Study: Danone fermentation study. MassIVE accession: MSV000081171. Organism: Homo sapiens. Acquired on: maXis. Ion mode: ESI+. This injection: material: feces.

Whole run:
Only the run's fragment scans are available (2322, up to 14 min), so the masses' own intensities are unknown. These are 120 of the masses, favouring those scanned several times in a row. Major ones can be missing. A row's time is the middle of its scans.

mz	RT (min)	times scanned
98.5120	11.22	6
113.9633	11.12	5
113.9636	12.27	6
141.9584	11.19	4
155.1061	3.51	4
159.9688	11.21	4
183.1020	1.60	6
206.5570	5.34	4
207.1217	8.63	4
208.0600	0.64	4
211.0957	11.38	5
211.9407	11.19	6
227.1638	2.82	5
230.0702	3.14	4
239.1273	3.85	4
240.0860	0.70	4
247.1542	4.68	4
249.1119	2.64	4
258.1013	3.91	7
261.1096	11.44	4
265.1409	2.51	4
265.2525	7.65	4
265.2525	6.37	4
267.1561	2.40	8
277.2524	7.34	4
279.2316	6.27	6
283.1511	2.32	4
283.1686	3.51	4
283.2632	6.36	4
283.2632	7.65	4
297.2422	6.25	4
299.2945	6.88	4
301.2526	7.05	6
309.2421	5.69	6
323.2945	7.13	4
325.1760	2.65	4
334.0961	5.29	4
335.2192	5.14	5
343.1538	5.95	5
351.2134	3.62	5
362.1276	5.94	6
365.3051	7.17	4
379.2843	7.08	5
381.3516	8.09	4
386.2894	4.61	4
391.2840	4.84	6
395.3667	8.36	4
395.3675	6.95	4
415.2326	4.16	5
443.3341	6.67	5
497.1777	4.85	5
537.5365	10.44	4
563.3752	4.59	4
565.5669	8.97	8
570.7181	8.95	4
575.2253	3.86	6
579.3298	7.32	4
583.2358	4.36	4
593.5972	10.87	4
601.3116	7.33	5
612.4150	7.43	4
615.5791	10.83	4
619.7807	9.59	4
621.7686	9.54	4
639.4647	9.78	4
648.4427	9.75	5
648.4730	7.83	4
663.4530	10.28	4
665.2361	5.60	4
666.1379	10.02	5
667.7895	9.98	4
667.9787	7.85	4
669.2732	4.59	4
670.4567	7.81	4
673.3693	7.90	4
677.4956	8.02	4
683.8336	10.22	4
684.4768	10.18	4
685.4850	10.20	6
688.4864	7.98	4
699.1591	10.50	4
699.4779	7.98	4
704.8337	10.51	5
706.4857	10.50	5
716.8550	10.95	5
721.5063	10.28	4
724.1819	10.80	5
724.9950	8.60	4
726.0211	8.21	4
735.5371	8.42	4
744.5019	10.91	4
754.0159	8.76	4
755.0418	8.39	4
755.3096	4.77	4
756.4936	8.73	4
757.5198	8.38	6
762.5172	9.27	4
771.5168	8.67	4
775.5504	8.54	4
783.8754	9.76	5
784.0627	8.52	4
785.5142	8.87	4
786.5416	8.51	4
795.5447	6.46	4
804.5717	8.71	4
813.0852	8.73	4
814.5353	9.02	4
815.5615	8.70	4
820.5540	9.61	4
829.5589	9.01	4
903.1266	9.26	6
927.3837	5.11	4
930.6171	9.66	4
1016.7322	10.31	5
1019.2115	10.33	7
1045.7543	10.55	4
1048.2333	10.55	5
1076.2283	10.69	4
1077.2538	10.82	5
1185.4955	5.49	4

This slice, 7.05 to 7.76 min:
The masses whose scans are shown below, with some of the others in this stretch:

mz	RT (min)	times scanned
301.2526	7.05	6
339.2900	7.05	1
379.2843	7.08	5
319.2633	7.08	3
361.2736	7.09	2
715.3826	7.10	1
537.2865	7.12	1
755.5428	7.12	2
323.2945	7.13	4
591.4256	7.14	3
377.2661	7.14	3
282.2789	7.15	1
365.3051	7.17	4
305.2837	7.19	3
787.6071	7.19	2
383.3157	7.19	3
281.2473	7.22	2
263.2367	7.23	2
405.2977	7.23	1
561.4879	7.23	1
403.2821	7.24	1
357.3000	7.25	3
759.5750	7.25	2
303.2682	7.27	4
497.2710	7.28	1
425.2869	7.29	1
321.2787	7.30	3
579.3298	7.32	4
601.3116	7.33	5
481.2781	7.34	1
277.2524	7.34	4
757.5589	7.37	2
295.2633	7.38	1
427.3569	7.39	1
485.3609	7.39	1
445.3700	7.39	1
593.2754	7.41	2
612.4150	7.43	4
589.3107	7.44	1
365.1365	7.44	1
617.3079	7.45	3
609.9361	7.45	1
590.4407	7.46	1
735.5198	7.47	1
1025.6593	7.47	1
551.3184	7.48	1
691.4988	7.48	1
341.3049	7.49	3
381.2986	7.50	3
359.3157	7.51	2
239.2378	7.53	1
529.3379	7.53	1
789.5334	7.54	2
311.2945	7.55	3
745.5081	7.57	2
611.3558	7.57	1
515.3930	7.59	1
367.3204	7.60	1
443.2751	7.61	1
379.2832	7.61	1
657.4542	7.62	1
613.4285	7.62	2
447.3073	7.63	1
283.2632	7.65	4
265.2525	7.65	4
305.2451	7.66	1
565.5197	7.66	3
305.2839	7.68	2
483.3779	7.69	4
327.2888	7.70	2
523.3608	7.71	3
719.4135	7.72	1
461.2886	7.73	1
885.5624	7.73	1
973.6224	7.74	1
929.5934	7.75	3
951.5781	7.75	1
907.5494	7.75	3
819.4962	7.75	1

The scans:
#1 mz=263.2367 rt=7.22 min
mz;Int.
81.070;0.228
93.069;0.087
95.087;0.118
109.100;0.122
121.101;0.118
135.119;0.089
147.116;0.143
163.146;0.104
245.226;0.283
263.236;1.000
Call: The ion is C18H31O+. This scan alone may not settle the call. Estimated probability 0.97.
Assigned peaks: 81.070 C6H9+; 109.100 C8H13+; 121.101 C9H13+; 147.116 C11H15+; 245.226 C18H29+; 263.236 C18H31O+ precursor

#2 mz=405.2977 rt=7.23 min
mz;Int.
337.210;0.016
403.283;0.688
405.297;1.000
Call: The ion is C23H42NaO4+. Another ion of the same compound would help confirm this.

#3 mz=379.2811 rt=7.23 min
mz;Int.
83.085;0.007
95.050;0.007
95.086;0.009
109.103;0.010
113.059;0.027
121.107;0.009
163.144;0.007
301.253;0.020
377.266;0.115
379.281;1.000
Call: Ion formula probably C21H40NaO4+.

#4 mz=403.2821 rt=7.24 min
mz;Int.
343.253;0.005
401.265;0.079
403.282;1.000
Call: Ion formula probably C23H40NaO4+. This scan alone may not settle the call.

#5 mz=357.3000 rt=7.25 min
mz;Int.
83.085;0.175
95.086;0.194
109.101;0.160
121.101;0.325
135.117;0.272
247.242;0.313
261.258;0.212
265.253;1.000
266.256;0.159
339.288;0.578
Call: C21H40O4, seen as [M+H]+: MG 18:1. Double-bond position and branching are not determined. Class: monoacylglycerol.
Assigned peaks: 83.085 C6H11+; 95.086 C7H11+; 109.101 C8H13+; 121.101 C9H13+; 135.117 C10H15+; 247.242 C18H31+; 265.253 C18H33O+; 339.288 C21H39O3+

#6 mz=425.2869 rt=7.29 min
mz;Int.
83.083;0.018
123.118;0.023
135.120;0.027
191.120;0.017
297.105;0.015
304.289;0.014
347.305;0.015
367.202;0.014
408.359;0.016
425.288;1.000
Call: Ion formula probably C22H42NaO6+. This scan alone may not settle the call.

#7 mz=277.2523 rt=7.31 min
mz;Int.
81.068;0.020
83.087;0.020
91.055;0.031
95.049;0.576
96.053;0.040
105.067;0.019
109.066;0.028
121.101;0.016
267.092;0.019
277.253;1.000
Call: The ion is C19H33O+. This scan alone may not settle the call. Estimated probability 0.95.
Assigned peaks: 95.049 C6H7O+; 277.253 C19H33O+ precursor

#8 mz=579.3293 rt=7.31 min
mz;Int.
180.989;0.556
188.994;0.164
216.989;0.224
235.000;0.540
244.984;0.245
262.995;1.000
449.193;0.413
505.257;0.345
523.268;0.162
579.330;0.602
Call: Ion formula probably C28H52O10P+. Estimated probability 0.67.
Assigned peaks: 180.989 C4H6O6P+; 188.994 C6H6O5P+; 216.989 C7H6O6P+; 235.000 C7H8O7P+; 244.984 C8H6O7P+; 262.995 C8H8O8P+; 449.193 C20H34O9P+; 579.330 C28H52O10P+ precursor

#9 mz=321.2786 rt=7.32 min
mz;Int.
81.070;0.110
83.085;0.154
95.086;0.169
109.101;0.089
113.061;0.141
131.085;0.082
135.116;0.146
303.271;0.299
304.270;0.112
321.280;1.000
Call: Comes out with scan 5, and the two masses fit one molecule, C21H40O4, as [M+H]+ there and [M+H-2H2O]+ here. The ion is then C21H37O2+.

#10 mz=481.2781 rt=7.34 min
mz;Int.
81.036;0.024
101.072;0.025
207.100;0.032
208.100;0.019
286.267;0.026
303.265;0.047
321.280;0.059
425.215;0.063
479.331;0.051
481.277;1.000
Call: Ion formula probably C24H42NaO8+. Another ion of the same compound would help confirm this.

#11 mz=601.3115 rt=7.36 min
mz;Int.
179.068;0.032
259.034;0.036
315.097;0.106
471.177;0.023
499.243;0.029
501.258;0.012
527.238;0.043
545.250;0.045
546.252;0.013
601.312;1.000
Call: C28H51NaO10P+; most likely C28H51O10P as [M+Na]+. No structure assigned. Estimated probability 0.84.
Assigned peaks: 179.068 C8H12NaO3+; 259.034 C8H13NaO6P+; 315.097 C12H21NaO6P+; 501.258 C23H43NaO8P+; 527.238 C24H41NaO9P+; 545.250 C24H43NaO10P+; 601.312 C28H51NaO10P+ precursor

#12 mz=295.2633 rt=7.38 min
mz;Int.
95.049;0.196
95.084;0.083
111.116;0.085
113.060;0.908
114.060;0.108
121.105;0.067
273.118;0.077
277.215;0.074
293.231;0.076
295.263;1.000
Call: C19H35O2+; most likely C19H34O2 as [M+H]+. No structure assigned. Estimated probability 0.77.
Assigned peaks: 95.049 C6H7O+; 111.116 C8H15+; 113.060 C6H9O2+; 295.263 C19H35O2+ precursor

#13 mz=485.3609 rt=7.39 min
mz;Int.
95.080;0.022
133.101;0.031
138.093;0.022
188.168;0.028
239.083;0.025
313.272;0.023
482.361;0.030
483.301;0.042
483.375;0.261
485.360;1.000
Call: Ion formula probably C31H49O4+. This scan alone may not settle the call.

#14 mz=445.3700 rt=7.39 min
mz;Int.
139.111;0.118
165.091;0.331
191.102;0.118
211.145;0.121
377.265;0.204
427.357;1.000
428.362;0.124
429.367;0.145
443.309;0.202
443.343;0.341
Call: Unassigned.

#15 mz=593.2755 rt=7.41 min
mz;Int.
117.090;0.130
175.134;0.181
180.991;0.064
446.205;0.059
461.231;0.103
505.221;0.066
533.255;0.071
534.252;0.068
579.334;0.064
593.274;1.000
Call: Ion formula probably C35H37N4O5+. Estimated probability 0.56. Class: Tetrapyrroles and derivatives.
Chance of each structure: CCC1=C(C)c2cc3nc(cc4[nH]c(c5c6[nH]c(cc1n2)c(C)c6C=C(OC)C5=O)C(CCC(=O)OC)C4C)C(C)=C3C=O as [M+H]+: 0.06; CCC1=C(C)c2cc3nc(cc4[nH]c(c5c6[nH]c(cc1n2)c(C)c6C=C5C(=O)OC)C(CCC(=O)OC)C4C)C(C)=C3C=O as [M+H]+: 0.05; CCC1c2cc3[nH]c4c(c3C)C(=O)C(C(=O)OC)c4c3nc(cc4[nH]c(cc(n2)C1C)c(C(C)=O)c4C)C(C)C3CCC(=O)O as [M+H-H2O]+: 0.04; something else: 0.85
Assigned peaks: 117.090 C6H13O2+; 175.134 C12H17N+•; 446.205 C26H28N3O4+; 505.221 C31H29N4O3+; 533.255 C33H33N4O3+; 534.252 C34H34N2O4+•; 593.274 C35H37N4O5+ precursor

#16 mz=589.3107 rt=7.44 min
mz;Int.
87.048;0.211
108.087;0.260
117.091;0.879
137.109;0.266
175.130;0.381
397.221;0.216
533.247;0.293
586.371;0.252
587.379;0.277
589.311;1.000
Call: Precursor loses C4H8 to 533.247. Small ions: 117.091 C6H13O2+.

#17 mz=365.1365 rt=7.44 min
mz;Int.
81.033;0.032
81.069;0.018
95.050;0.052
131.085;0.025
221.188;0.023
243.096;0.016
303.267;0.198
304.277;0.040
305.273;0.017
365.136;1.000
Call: Ion formula probably C20H22NaO5+. This scan alone may not settle the call.

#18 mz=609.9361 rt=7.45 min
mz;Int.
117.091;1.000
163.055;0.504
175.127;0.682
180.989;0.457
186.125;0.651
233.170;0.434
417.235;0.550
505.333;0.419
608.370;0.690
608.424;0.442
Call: Small ions: 163.055 C13H7+, 117.091 C6H13O2+.

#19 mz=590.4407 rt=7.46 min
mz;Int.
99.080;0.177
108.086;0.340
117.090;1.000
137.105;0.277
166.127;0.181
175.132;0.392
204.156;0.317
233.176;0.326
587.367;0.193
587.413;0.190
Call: Ion formula probably C35H60NO6+.

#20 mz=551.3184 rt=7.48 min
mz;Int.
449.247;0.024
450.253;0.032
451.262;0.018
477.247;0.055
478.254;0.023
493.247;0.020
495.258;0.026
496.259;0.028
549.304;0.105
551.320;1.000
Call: Ion formula probably C28H48NaO9+. Another ion of the same compound would help confirm this.

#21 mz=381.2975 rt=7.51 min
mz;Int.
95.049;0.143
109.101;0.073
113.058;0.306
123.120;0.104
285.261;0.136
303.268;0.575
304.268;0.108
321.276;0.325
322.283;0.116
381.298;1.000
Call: Ion formula probably C21H42NaO4+. This scan alone may not settle the call. Estimated probability 0.84.
Assigned peaks: 95.049 C6H7O+; 109.101 C8H13+; 303.268 C21H35O+; 321.276 C19H38NaO2+; 381.298 C21H42NaO4+ precursor

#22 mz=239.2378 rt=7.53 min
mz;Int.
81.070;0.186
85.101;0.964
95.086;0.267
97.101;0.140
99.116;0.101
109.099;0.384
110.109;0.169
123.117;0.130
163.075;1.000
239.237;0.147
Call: C16H31O+; most likely C16H32O2 as [M+H-H2O]+. No structure assigned. This scan alone may not settle the call. Estimated probability 0.85.
Assigned peaks: 81.070 C6H9+; 85.101 C6H13+; 97.101 C7H13+; 99.116 C7H15+; 123.117 C9H15+; 239.237 C16H31O+ precursor

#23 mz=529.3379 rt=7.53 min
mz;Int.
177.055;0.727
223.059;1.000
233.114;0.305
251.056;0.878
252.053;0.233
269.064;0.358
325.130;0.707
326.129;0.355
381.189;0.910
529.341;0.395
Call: Ion formula probably C28H49O9+. This scan alone may not settle the call.

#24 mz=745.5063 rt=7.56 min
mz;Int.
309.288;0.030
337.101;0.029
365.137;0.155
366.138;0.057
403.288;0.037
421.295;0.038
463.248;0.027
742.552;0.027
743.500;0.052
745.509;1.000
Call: Ion formula probably C38H74NaO12+. This scan alone may not settle the call.

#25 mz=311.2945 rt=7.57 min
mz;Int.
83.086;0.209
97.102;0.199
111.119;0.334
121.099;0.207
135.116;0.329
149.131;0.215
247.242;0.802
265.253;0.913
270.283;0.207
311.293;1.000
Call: A weak lead: FA 18:1 ethyl ester, C20H38O2, [M+H]+. This scan alone may not settle the call. Estimated probability 0.52.
Assigned peaks: 83.086 C6H11+; 97.102 C7H13+; 135.116 C10H15+; 149.131 C11H17+; 247.242 C18H31+; 265.253 C18H33O+; 311.293 C20H39O2+ precursor

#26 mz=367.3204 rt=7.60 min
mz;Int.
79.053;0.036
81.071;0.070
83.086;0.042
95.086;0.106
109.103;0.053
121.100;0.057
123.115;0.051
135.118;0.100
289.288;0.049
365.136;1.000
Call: Ion formula probably C23H43O3+. Another ion of the same compound would help confirm this. Some main peaks are unassigned, so the spectrum may be mixed.

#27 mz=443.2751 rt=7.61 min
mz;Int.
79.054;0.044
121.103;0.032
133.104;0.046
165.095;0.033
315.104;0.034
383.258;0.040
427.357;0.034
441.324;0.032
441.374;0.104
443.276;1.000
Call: Small ions: 79.054 C6H7+.

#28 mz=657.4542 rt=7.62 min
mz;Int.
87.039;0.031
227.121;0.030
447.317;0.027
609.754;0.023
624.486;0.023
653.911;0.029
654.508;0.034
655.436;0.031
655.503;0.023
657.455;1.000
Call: Ion formula probably C34H66NaO10+. Another ion of the same compound would help confirm this.

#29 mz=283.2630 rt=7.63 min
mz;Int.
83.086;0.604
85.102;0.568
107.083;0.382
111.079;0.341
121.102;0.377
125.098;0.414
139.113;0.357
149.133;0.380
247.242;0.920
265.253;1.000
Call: The ion is C18H35O2+. This scan alone may not settle the call.

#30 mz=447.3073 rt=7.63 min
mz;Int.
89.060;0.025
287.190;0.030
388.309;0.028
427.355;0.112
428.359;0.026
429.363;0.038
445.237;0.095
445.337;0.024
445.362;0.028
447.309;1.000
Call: Ion formula probably C25H44NaO5+. This scan alone may not settle the call.

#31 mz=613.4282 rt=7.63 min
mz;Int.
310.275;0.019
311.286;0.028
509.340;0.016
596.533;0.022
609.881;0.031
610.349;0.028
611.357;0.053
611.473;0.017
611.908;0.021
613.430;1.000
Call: The ion is C32H62NaO9+. Another ion of the same compound would help confirm this.

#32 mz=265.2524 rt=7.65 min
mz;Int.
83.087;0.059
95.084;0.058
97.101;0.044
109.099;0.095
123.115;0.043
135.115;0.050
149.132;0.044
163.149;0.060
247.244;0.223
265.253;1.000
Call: The ion is C18H33O+.

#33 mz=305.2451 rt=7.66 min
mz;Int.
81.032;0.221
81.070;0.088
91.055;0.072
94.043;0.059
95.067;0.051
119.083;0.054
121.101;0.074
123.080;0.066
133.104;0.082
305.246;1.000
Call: Small ions: 81.070 C6H9+.

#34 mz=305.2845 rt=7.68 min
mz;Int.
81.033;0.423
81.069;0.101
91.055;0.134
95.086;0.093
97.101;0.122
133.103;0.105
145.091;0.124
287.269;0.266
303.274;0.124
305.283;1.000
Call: The ion is C21H37O+. This scan alone may not settle the call.

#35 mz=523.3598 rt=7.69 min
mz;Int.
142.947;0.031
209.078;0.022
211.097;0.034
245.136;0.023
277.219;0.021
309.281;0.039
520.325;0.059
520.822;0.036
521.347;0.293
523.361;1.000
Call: Ion formula probably C28H52NaO7+. This scan alone may not settle the call.

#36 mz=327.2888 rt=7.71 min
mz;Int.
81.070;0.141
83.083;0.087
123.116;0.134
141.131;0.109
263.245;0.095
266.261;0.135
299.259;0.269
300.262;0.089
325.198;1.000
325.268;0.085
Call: Ion formula probably C20H39O3+. This scan alone may not settle the call. Some main peaks are unassigned, so the spectrum may be mixed.

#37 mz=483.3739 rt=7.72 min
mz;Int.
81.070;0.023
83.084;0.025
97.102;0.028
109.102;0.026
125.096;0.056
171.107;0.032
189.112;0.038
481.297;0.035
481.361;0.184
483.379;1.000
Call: Small ions: 125.096 C8H13O+, 81.070 C6H9+.

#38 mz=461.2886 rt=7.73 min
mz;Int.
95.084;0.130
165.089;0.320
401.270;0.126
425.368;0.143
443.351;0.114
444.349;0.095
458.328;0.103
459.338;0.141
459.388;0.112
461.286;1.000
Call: No annotation.

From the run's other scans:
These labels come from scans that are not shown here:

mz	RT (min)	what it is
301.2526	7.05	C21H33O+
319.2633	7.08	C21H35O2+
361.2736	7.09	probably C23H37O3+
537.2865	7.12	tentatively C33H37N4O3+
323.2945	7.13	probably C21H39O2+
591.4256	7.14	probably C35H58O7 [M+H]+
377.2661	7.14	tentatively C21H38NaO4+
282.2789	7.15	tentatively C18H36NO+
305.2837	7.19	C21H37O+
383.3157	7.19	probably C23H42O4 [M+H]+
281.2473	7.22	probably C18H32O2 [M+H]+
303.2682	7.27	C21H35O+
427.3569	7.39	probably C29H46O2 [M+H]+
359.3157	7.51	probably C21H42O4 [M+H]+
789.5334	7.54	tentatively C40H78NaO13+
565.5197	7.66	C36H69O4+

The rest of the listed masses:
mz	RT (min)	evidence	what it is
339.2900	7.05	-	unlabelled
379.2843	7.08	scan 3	tentatively C21H40NaO4+
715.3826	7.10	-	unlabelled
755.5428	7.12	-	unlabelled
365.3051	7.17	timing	probably [M+H-H2O]+ of the molecule that gives 383.3157 (C23H42O4)
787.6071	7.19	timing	probably [2M+Na]+ of the molecule that gives 383.3157 (C23H42O4)
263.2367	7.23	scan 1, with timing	probably [M+H-H2O]+ of the molecule that gives 281.2473 (C18H32O2)
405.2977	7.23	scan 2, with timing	probably [M+Na]+ of the molecule that gives 383.3157 (C23H42O4)
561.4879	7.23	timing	probably [2M+H]+ of the molecule that gives 281.2473 (C18H32O2)
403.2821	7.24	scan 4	tentatively C23H40NaO4+
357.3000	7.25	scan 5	putatively MG 18:1, C21H40O4 [M+H]+
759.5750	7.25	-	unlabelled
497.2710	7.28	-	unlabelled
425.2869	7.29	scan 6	tentatively C22H42NaO6+
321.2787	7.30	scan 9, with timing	probably [M+H-2H2O]+ of the molecule that gives 357.3000 (putatively MG 18:1)
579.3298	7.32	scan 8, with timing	probably [M+H]+ of the molecule that gives 601.3116 (C28H51O10P)
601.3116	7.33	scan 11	probably C28H51O10P [M+Na]+
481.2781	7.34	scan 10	tentatively C24H42NaO8+
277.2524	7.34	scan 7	probably C19H33O+
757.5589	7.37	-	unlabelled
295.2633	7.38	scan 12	probably C19H34O2 [M+H]+
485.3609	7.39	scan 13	tentatively C31H49O4+
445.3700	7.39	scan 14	unlabelled
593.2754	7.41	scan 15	tentatively C35H37N4O5+
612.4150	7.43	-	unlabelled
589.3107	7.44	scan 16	unlabelled
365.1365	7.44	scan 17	tentatively C20H22NaO5+
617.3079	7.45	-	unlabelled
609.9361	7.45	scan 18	unlabelled
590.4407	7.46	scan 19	tentatively C35H60NO6+
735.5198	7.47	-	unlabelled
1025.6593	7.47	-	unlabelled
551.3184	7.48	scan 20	tentatively C28H48NaO9+
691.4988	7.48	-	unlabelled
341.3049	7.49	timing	probably [M+H-H2O]+ of the molecule that gives 359.3157 (C21H42O4)
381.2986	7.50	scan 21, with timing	probably [M+Na]+ of the molecule that gives 359.3157 (C21H42O4)
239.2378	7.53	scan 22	probably C16H32O2 [M+H-H2O]+
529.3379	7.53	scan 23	tentatively C28H49O9+
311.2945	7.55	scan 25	tentatively FA 18:1 ethyl ester, C20H38O2 [M+H]+
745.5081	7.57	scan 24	tentatively C38H74NaO12+
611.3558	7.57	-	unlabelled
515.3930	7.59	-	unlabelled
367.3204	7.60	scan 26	tentatively C23H43O3+ (the spectrum may be mixed)
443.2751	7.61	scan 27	unlabelled
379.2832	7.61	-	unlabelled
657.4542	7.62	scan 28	tentatively C34H66NaO10+
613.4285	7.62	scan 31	probably C32H62NaO9+
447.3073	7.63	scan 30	tentatively C25H44NaO5+
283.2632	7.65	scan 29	probably C18H35O2+
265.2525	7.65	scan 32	probably C18H33O+
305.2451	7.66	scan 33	unlabelled
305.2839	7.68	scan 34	probably C21H37O+
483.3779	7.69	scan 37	unlabelled
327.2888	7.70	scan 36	tentatively C20H39O3+ (the spectrum may be mixed)
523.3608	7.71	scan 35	tentatively C28H52NaO7+
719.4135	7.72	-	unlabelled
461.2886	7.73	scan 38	unlabelled
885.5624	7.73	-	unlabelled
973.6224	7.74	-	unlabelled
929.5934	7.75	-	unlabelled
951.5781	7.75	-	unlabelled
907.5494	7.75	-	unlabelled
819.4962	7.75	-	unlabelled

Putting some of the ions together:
- At 7.19 min, 4 masses probably come from one molecule, C23H42O4: 383.3157 [M+H]+, 405.2977 [M+Na]+, 365.3051 [M+H-H2O]+ and 787.6071 [2M+Na]+.
- At 7.22 min, 3 masses probably come from one molecule, C18H32O2: 281.2473 [M+H]+, 263.2367 [M+H-H2O]+ and 561.4879 [2M+H]+.
- At 7.25 min, 2 masses probably come from one molecule, putatively MG 18:1 (C21H40O4): 357.3000 [M+H]+ and 321.2787 [M+H-2H2O]+.
- At 7.33 min, 2 masses probably come from one molecule, C28H51O10P: 601.3116 [M+Na]+ and 579.3298 [M+H]+.
- At 7.51 min, 3 masses probably come from one molecule, C21H42O4: 359.3157 [M+H]+, 381.2986 [M+Na]+ and 341.3049 [M+H-H2O]+.